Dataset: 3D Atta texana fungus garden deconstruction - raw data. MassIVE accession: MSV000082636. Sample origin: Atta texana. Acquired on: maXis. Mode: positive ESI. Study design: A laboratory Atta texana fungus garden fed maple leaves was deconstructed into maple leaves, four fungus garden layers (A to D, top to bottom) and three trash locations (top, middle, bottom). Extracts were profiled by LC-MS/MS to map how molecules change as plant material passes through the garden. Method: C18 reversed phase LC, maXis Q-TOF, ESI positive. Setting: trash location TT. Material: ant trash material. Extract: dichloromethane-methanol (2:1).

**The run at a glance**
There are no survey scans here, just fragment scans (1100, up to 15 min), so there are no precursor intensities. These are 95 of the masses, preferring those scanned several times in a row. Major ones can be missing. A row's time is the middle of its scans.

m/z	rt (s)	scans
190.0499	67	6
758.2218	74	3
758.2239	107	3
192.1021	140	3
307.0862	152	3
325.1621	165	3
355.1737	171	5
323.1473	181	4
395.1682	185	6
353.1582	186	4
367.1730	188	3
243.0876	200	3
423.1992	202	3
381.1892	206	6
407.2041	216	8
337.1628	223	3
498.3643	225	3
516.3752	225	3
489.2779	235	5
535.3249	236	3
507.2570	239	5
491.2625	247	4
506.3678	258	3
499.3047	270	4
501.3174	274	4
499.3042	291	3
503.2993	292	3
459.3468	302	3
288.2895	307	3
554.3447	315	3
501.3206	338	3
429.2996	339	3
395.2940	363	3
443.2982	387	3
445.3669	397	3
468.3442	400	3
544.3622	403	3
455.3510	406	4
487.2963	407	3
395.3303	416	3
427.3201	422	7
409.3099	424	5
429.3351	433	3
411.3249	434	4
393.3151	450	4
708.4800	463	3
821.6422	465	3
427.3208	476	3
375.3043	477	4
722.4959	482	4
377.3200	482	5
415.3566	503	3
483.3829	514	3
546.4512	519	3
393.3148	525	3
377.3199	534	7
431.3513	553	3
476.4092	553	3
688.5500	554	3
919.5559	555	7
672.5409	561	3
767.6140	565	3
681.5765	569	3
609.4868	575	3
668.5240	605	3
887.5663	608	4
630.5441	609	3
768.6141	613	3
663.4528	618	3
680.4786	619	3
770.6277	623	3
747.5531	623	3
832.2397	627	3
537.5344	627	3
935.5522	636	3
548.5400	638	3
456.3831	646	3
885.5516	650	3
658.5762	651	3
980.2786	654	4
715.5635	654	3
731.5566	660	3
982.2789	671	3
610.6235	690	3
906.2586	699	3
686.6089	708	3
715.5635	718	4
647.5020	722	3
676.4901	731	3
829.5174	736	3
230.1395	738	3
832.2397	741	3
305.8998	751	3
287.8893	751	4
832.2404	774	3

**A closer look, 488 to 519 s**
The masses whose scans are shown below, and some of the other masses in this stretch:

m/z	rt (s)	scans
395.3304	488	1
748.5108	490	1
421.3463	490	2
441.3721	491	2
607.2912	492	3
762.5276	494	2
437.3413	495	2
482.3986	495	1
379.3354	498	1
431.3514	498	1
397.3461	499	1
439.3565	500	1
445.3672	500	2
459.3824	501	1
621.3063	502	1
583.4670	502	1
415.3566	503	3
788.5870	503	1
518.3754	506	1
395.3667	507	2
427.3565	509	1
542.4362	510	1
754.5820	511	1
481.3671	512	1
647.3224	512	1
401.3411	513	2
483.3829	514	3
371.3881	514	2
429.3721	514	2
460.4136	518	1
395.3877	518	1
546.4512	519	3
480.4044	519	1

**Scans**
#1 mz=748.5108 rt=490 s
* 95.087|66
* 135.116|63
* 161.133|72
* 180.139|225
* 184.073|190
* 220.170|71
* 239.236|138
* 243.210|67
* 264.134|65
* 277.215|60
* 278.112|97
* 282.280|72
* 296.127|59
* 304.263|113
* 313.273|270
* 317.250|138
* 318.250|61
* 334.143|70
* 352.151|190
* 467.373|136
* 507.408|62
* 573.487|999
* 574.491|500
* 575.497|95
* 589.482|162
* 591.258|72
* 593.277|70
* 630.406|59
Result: Ion C39H75NO10P+, likely [M+H]+ of C39H74NO10P; structure open. Confidence 0.77. Likely class: Glycerophospholipids.
Fragment ions: 589.482 C37H65O5+; 573.487 C37H65O4+; 467.373 C28H51O5+; 352.151 C14H27NO7P+; 334.143 C21H20NO3+; 313.273 C19H37O3+; 304.263 C20H34NO+; 296.127 C18H18NO3+; 282.280 C18H36NO+; 277.215 C18H29O2+; 243.210 C18H27+; 239.236 C16H31O+; 220.170 C14H22NO+; 184.073 C5H15NO4P+; 180.139 C11H18NO+; 161.133 C12H17+; 135.116 C10H15+

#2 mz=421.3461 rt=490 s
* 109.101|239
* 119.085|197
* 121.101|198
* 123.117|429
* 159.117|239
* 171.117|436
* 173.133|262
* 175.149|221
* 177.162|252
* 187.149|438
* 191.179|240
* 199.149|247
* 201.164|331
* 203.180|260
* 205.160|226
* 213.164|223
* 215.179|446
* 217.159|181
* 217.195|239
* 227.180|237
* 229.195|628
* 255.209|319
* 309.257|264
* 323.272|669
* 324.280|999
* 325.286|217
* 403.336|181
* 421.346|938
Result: Ion formula C30H45O+; adduct and structure open. Confidence 0.91.
Fragment ions: 421.346 C30H45O+ (precursor); 403.336 C30H43+ loss of H2O; 324.280 C24H36+•; 323.272 C24H35+ loss of C6H10O; 309.257 C23H33+; 229.195 C17H25+; 227.180 C17H23+; 217.195 C16H25+; 217.159 C15H21O+; 215.179 C16H23+; 213.164 C16H21+; 205.160 C14H21O+; 203.180 C15H23+; 201.164 C15H21+; 199.149 C15H19+; 191.179 C14H23+; 187.149 C14H19+; 175.149 C13H19+; 171.117 C13H15+; 159.117 C12H15+; 123.117 C9H15+; 121.101 C9H13+; 119.085 C9H11+; 109.101 C8H13+

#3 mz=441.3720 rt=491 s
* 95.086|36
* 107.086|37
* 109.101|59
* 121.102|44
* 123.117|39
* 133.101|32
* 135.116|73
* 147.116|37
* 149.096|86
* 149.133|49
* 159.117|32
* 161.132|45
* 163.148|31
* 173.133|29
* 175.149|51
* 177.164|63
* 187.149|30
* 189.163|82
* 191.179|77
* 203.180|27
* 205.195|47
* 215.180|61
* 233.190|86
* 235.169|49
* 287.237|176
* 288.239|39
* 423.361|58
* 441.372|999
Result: [M+H]+ of C30H48O2. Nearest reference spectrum 11-oxo-alpha-amyrin, CC1CCC2(C)CCC3(C)C(=CC(=O)C4C5(C)CCC(O)C(C)(C)C5CCC43C)C2C1C; the fit is partial, so an isomer is as likely.
Fragment ions: 441.372 C30H49O2+ (precursor); 423.361 C30H47O+ loss of H2O; 287.237 C20H31O+; 235.169 C15H23O2+; 233.190 C16H25O+; 215.180 C16H23+; 191.179 C14H23+; 189.163 C14H21+; 187.149 C14H19+; 177.164 C13H21+; 175.149 C13H19+; 163.148 C12H19+; 161.132 C12H17+; 149.133 C11H17+; 149.096 C10H13O+; 147.116 C11H15+; 135.116 C10H15+; 133.101 C10H13+; 123.117 C9H15+; 121.102 C9H13+; 109.101 C8H13+; 107.086 C8H11+; 95.086 C7H11+

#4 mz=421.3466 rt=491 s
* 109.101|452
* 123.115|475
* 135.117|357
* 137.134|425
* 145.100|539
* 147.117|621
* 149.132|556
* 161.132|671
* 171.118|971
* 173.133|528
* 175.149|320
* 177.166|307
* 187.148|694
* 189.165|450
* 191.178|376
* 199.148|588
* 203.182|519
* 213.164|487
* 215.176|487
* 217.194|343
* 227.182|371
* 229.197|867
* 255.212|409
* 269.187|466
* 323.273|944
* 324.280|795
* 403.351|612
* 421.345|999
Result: Best ion formula, uncertain: C30H45O+. Another ion of the same compound would help confirm this. Confidence 0.81.
Fragment ions: 421.345 C30H45O+ (precursor); 324.280 C24H36+•; 323.273 C24H35+ loss of C6H10O; 217.194 C16H25+; 213.164 C16H21+; 199.148 C15H19+; 187.148 C14H19+; 175.149 C13H19+; 171.118 C13H15+; 161.132 C12H17+; 149.132 C11H17+; 147.117 C11H15+; 135.117 C10H15+; 109.101 C8H13+

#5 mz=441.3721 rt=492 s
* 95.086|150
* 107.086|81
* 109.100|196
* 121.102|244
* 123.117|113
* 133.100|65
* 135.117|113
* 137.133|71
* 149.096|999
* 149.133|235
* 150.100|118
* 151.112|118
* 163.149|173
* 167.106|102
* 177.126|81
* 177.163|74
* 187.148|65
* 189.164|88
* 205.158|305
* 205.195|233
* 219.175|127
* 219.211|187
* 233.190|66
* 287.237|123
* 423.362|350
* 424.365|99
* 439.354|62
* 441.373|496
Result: Ion formula C30H49O2+; adduct and structure open. This scan alone may not settle the call. Confidence 0.97.
Fragment ions: 441.373 C30H49O2+ (precursor); 423.362 C30H47O+ loss of H2O; 287.237 C20H31O+; 233.190 C16H25O+; 219.211 C16H27+; 219.175 C15H23O+; 205.195 C15H25+; 205.158 C14H21O+; 189.164 C14H21+; 187.148 C14H19+; 177.163 C13H21+; 167.106 C10H15O2+; 163.149 C12H19+; 151.112 C10H15O+; 149.133 C11H17+; 149.096 C10H13O+; 137.133 C10H17+; 135.117 C10H15+; 123.117 C9H15+; 121.102 C9H13+; 109.100 C8H13+; 107.086 C8H11+; 95.086 C7H11+

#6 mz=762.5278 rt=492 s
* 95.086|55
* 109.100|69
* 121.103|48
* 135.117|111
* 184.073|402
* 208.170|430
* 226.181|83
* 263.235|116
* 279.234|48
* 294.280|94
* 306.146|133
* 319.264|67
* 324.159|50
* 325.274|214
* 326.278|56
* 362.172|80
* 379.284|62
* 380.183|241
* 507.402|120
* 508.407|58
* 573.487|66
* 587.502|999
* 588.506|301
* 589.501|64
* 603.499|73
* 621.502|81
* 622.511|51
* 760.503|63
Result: Best ion formula, uncertain: C40H77NO10P+. Confidence 0.73.
Fragment ions: 621.502 C38H70O4P+; 603.499 C38H67O5+; 589.501 C34H69O7+; 587.502 C38H67O4+; 573.487 C37H65O4+; 507.402 C31H55O5+; 380.183 C16H31NO7P+; 379.284 C23H39O4+; 362.172 C16H29NO6P+; 325.274 C20H37O3+; 324.159 C20H22NO3+; 319.264 C21H35O2+; 306.146 C13H25NO5P+; 294.280 C19H36NO+; 226.181 C13H24NO2+; 208.170 C13H22NO+; 184.073 C5H15NO4P+; 135.117 C10H15+; 95.086 C7H11+

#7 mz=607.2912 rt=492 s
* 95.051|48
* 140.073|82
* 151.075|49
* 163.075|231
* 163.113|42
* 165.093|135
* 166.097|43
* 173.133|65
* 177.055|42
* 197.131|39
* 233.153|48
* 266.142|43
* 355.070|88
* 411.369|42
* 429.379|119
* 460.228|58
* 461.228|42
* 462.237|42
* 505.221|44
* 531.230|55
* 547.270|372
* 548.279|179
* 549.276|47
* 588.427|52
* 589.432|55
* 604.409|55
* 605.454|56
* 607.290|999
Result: Best ion formula, uncertain: C36H39N4O5+. This scan alone may not settle the call. Confidence 0.82.
Fragment ions: 607.290 C36H39N4O5+ (precursor); 547.270 C34H35N4O3+ loss of C2H4O2; 531.230 C34H31N2O4+ loss of C2H8N2O; 505.221 C31H29N4O3+; 462.237 C27H32N3O4+; 460.228 C32H30NO2+; 355.070 C21H11N2O4+; 266.142 C17H18N2O+•; 233.153 C15H21O2+; 177.055 C10H9O3+; 173.133 C13H17+; 163.075 C10H11O2+; 151.075 C9H11O2+

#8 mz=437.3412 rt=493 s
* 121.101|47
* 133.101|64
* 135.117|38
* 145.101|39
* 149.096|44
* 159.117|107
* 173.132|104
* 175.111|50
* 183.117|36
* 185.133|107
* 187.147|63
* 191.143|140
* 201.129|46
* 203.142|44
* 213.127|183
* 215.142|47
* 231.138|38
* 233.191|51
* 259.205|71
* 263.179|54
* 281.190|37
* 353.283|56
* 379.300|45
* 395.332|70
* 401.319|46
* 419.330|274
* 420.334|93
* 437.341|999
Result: Ion formula C30H45O2+; adduct and structure open. Confidence 1.00. Likely class: Prenol lipids.
Fragment ions: 437.341 C30H45O2+ (precursor); 419.330 C30H43O+ loss of H2O; 401.319 C30H41+ loss of 2 H2O; 395.332 C28H43O+ loss of C2H2O; 379.300 C27H39O+ loss of C3H6O; 353.283 C25H37O+ loss of C5H8O; 281.190 C20H25O+; 263.179 C20H23+; 259.205 C18H27O+; 231.138 C15H19O2+; 215.142 C15H19O+; 213.127 C15H17O+; 203.142 C14H19O+; 191.143 C13H19O+; 187.147 C14H19+; 185.133 C14H17+; 183.117 C14H15+; 175.111 C12H15O+; 173.132 C13H17+; 159.117 C12H15+; 149.096 C10H13O+; 145.101 C11H13+; 135.117 C10H15+; 133.101 C10H13+; 121.101 C9H13+

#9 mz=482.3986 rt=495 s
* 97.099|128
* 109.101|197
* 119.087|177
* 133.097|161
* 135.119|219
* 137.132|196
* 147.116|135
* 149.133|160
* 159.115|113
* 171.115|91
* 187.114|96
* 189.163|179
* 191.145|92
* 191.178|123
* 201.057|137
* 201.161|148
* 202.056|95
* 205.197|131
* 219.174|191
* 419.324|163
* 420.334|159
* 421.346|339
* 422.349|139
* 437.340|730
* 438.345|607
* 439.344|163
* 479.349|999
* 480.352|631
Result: Best ion formula, uncertain: C32H52NO2+. Another ion of the same compound would help confirm this.

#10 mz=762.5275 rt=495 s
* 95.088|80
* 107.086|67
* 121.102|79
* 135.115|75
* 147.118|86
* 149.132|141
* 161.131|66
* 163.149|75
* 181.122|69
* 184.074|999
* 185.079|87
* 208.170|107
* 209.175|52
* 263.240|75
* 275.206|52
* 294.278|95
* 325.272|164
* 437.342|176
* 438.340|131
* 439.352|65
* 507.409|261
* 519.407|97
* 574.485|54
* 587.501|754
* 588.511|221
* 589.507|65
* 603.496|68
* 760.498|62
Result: A weak lead: PS 34:1, C40H76NO10P, [M+H]+. Confidence 0.66.
Fragment ions: 603.496 C38H67O5+; 588.511 C34H71NO4P+; 587.501 C38H67O4+; 574.485 C36H64NO4+; 438.340 C22H48NO7+; 325.272 C20H37O3+; 294.278 C19H36NO+; 208.170 C13H22NO+; 184.074 C5H15NO4P+; 181.122 C11H17O2+; 163.149 C12H19+; 149.132 C11H17+; 107.086 C8H11+

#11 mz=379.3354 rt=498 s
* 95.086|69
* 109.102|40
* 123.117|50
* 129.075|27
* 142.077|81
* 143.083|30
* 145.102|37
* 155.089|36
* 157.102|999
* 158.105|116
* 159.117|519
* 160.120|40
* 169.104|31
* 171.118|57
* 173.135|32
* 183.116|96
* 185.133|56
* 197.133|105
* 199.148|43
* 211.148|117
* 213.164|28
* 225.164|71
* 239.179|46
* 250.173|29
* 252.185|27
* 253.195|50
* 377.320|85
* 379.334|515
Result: Best ion formula, uncertain: C28H43+. Confidence 0.77.
Candidates, with the chance of each: Cc1c2c(cc3c1CCC1(C)C3CCC1C(C)CCC(C)C(C)C)CC(O)CC2 as [M+H-H2O]+ (7%); Cc1c2c(cc3c1CCC1(C)C3CCC1C(C)CCC(C)C(C)C)CCC=C2 as [M+H]+ (6%); something else (87%)
Fragment ions: 379.334 C28H43+ (precursor); 253.195 C19H25+; 239.179 C18H23+; 225.164 C17H21+; 211.148 C16H19+; 199.148 C15H19+; 197.133 C15H17+; 185.133 C14H17+; 183.116 C14H15+; 159.117 C12H15+; 157.102 C12H13+; 123.117 C9H15+; 95.086 C7H11+

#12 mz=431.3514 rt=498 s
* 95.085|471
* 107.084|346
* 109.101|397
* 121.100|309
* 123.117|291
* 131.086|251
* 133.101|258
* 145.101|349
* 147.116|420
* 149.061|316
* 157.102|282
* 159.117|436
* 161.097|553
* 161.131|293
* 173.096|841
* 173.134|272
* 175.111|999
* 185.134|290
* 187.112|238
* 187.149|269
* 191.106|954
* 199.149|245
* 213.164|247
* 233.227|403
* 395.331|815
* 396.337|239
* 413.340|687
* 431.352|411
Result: Ion C28H47O3+, likely [M+H]+ of C28H46O3; structure open. Confidence 0.83. Likely class: Steroids and steroid derivatives.
Fragment ions: 431.352 C28H47O3+ (precursor); 413.340 C28H45O2+ loss of H2O; 395.331 C28H43O+ loss of 2 H2O; 213.164 C16H21+; 191.106 C12H15O2+; 187.112 C13H15O+; 175.111 C12H15O+; 173.096 C12H13O+; 161.097 C11H13O+; 159.117 C12H15+; 147.116 C11H15+; 145.101 C11H13+; 133.101 C10H13+; 131.086 C10H11+; 123.117 C9H15+; 121.100 C9H13+; 109.101 C8H13+; 95.085 C7H11+

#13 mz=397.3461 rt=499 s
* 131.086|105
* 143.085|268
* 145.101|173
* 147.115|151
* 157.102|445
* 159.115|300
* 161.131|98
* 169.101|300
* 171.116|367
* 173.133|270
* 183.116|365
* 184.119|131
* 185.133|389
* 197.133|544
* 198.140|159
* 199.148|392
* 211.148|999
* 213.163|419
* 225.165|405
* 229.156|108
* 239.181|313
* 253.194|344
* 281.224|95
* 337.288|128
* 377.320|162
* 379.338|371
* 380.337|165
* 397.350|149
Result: Ion formula C28H45O+; adduct and structure open. Confidence 1.00.
Fragment ions: 397.350 C28H45O+ (precursor); 337.288 C25H37+ loss of C3H8O; 253.194 C19H25+; 225.165 C17H21+; 213.163 C16H21+; 211.148 C16H19+; 199.148 C15H19+; 198.140 C15H18+•; 197.133 C15H17+; 185.133 C14H17+; 183.116 C14H15+; 173.133 C13H17+; 171.116 C13H15+; 169.101 C13H13+; 157.102 C12H13+; 145.101 C11H13+; 143.085 C11H11+

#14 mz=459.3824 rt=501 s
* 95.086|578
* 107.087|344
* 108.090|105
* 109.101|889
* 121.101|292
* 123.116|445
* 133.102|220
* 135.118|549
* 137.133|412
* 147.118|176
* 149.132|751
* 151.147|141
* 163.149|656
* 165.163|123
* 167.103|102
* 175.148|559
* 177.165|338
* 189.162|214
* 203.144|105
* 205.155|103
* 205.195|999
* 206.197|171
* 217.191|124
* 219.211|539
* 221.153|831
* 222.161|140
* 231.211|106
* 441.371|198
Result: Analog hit: Alpha-Boswellic acid | CC1(C)CCC2(C)CCC3(C)C(=CCC4C5(C)CCC(O)C(C)(C(=O)O)C5CCC43C)C2C1 | [M+H]+ | delta +2.0157 | +H2. (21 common, 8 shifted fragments) That gives C30H50O3 ([M+H]+). Treat the relationship as a lead only.
Fragment ions: 441.371 C30H49O2+ loss of H2O; 231.211 C17H27+; 221.153 C14H21O2+; 219.211 C16H27+; 205.195 C15H25+; 175.148 C13H19+; 165.163 C12H21+; 163.149 C12H19+; 149.132 C11H17+; 137.133 C10H17+; 133.102 C10H13+; 123.116 C9H15+; 121.101 C9H13+; 109.101 C8H13+; 95.086 C7H11+

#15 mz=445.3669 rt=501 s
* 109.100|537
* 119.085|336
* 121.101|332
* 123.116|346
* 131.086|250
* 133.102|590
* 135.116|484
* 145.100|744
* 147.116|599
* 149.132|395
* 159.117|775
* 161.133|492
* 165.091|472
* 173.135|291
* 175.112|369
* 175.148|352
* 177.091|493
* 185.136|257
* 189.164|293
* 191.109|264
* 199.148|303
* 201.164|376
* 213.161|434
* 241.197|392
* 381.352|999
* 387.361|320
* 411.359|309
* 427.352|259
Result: Ion formula C29H49O3+; adduct and structure open. Confidence 0.93.
Fragment ions: 387.361 C27H47O+ loss of C2H2O2; 381.352 C28H45+ loss of CH2O2 + H2O; 201.164 C15H21+; 199.148 C15H19+; 189.164 C14H21+; 177.091 C11H13O2+; 175.148 C13H19+; 175.112 C12H15O+; 165.091 C10H13O2+; 161.133 C12H17+; 159.117 C12H15+; 149.132 C11H17+; 147.116 C11H15+; 145.100 C11H13+; 135.116 C10H15+; 131.086 C10H11+; 123.116 C9H15+; 121.101 C9H13+; 119.085 C9H11+; 109.100 C8H13+

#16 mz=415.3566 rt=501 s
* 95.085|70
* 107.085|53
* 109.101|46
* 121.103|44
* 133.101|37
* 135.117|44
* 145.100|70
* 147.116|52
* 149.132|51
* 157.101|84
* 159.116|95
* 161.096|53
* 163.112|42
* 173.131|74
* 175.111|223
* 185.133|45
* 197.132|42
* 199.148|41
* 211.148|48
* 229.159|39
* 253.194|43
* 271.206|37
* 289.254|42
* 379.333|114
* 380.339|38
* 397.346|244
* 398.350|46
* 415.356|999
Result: Ion C28H47O2+, likely [M+H]+ of C28H46O2; structure open. Confidence 0.83.
Candidates for C28H46O2 [M+H]+, with the chance of each: CC(C)C(C)CCC(C)C1CCC2C3C(C=O)=C4CC(O)CCC4(C)C3CCC12C (17%); 7-Ketocampesterol, CC(C)C(C)CCC(C)C1CCC2C3C(=O)C=C4CC(O)CCC4(C)C3CCC12C (12%); CCC(CCCC1CCC2C3C(=O)C=C4CC(O)CCC4(C)C3CCC12C)C(C)C (3%); something else (68%)
Fragment ions: 415.356 C28H47O2+ (precursor); 397.346 C28H45O+ loss of H2O; 271.206 C19H27O+; 229.159 C16H21O+; 211.148 C16H19+; 199.148 C15H19+; 197.132 C15H17+; 185.133 C14H17+; 175.111 C12H15O+; 163.112 C11H15O+; 161.096 C11H13O+; 159.116 C12H15+; 157.101 C12H13+; 149.132 C11H17+; 147.116 C11H15+; 135.117 C10H15+; 133.101 C10H13+; 109.101 C8H13+; 107.085 C8H11+; 95.085 C7H11+

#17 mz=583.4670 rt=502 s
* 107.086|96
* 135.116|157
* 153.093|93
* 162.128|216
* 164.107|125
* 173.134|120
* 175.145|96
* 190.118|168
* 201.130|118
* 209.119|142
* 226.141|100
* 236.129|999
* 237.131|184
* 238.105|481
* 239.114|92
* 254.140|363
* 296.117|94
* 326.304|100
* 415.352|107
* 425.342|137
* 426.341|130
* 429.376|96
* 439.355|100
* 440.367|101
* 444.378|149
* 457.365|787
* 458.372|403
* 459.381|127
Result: Low-mass fragments fit 162.128 C11H16N+, 135.116 C10H15+, 107.086 C8H11+.

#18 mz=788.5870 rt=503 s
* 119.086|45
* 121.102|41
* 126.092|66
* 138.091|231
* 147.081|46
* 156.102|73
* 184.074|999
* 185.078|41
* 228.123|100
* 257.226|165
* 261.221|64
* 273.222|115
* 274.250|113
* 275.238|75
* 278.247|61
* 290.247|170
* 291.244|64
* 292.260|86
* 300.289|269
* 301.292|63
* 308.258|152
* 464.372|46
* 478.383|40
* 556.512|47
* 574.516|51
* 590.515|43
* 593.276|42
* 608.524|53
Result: Low-mass fragments fit 156.102 C8H14NO2+, 126.092 C7H12NO+.

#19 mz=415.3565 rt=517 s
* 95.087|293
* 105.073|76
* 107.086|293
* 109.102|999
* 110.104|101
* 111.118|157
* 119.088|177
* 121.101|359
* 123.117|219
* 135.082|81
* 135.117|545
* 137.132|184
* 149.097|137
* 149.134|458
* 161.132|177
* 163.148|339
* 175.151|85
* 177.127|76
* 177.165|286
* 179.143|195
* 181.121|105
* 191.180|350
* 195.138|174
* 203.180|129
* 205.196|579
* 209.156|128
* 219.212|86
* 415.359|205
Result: Ion formula C28H47O2+; adduct and structure open. Confidence 1.00.
Fragment ions: 415.359 C28H47O2+ (precursor); 219.212 C16H27+; 205.196 C15H25+; 203.180 C15H23+; 195.138 C12H19O2+; 191.180 C14H23+; 181.121 C11H17O2+; 179.143 C12H19O+; 177.127 C12H17O+; 163.148 C12H19+; 161.132 C12H17+; 137.132 C10H17+; 135.117 C10H15+; 123.117 C9H15+; 121.101 C9H13+; 109.102 C8H13+; 107.086 C8H11+

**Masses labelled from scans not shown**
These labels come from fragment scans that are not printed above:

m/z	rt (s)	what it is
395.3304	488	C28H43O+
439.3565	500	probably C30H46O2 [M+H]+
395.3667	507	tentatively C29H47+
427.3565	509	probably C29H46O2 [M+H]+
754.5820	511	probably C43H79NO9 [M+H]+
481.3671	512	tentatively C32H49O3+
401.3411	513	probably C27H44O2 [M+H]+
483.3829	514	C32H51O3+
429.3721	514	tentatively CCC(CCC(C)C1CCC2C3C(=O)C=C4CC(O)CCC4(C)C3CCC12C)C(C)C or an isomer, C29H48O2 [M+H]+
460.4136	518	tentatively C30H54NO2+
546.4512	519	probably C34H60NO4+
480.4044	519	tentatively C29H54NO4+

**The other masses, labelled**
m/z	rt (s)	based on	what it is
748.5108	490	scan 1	probably C39H74NO10P [M+H]+
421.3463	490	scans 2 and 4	C30H45O+
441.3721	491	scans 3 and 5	tentatively 11-oxo-alpha-amyrin or an isomer, C30H48O2 [M+H]+
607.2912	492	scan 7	tentatively C36H39N4O5+
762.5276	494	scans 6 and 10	tentatively PS 34:1, C40H76NO10P [M+H]+
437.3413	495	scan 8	C30H45O2+
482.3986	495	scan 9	tentatively C32H52NO2+
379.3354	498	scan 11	tentatively C28H43+
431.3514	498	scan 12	probably C28H46O3 [M+H]+
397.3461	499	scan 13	C28H45O+
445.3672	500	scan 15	C29H49O3+
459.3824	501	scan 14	probably C30H50O3 [M+H]+
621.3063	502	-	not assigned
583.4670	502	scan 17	not assigned
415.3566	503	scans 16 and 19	probably C28H46O2 [M+H]+
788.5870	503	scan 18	not assigned
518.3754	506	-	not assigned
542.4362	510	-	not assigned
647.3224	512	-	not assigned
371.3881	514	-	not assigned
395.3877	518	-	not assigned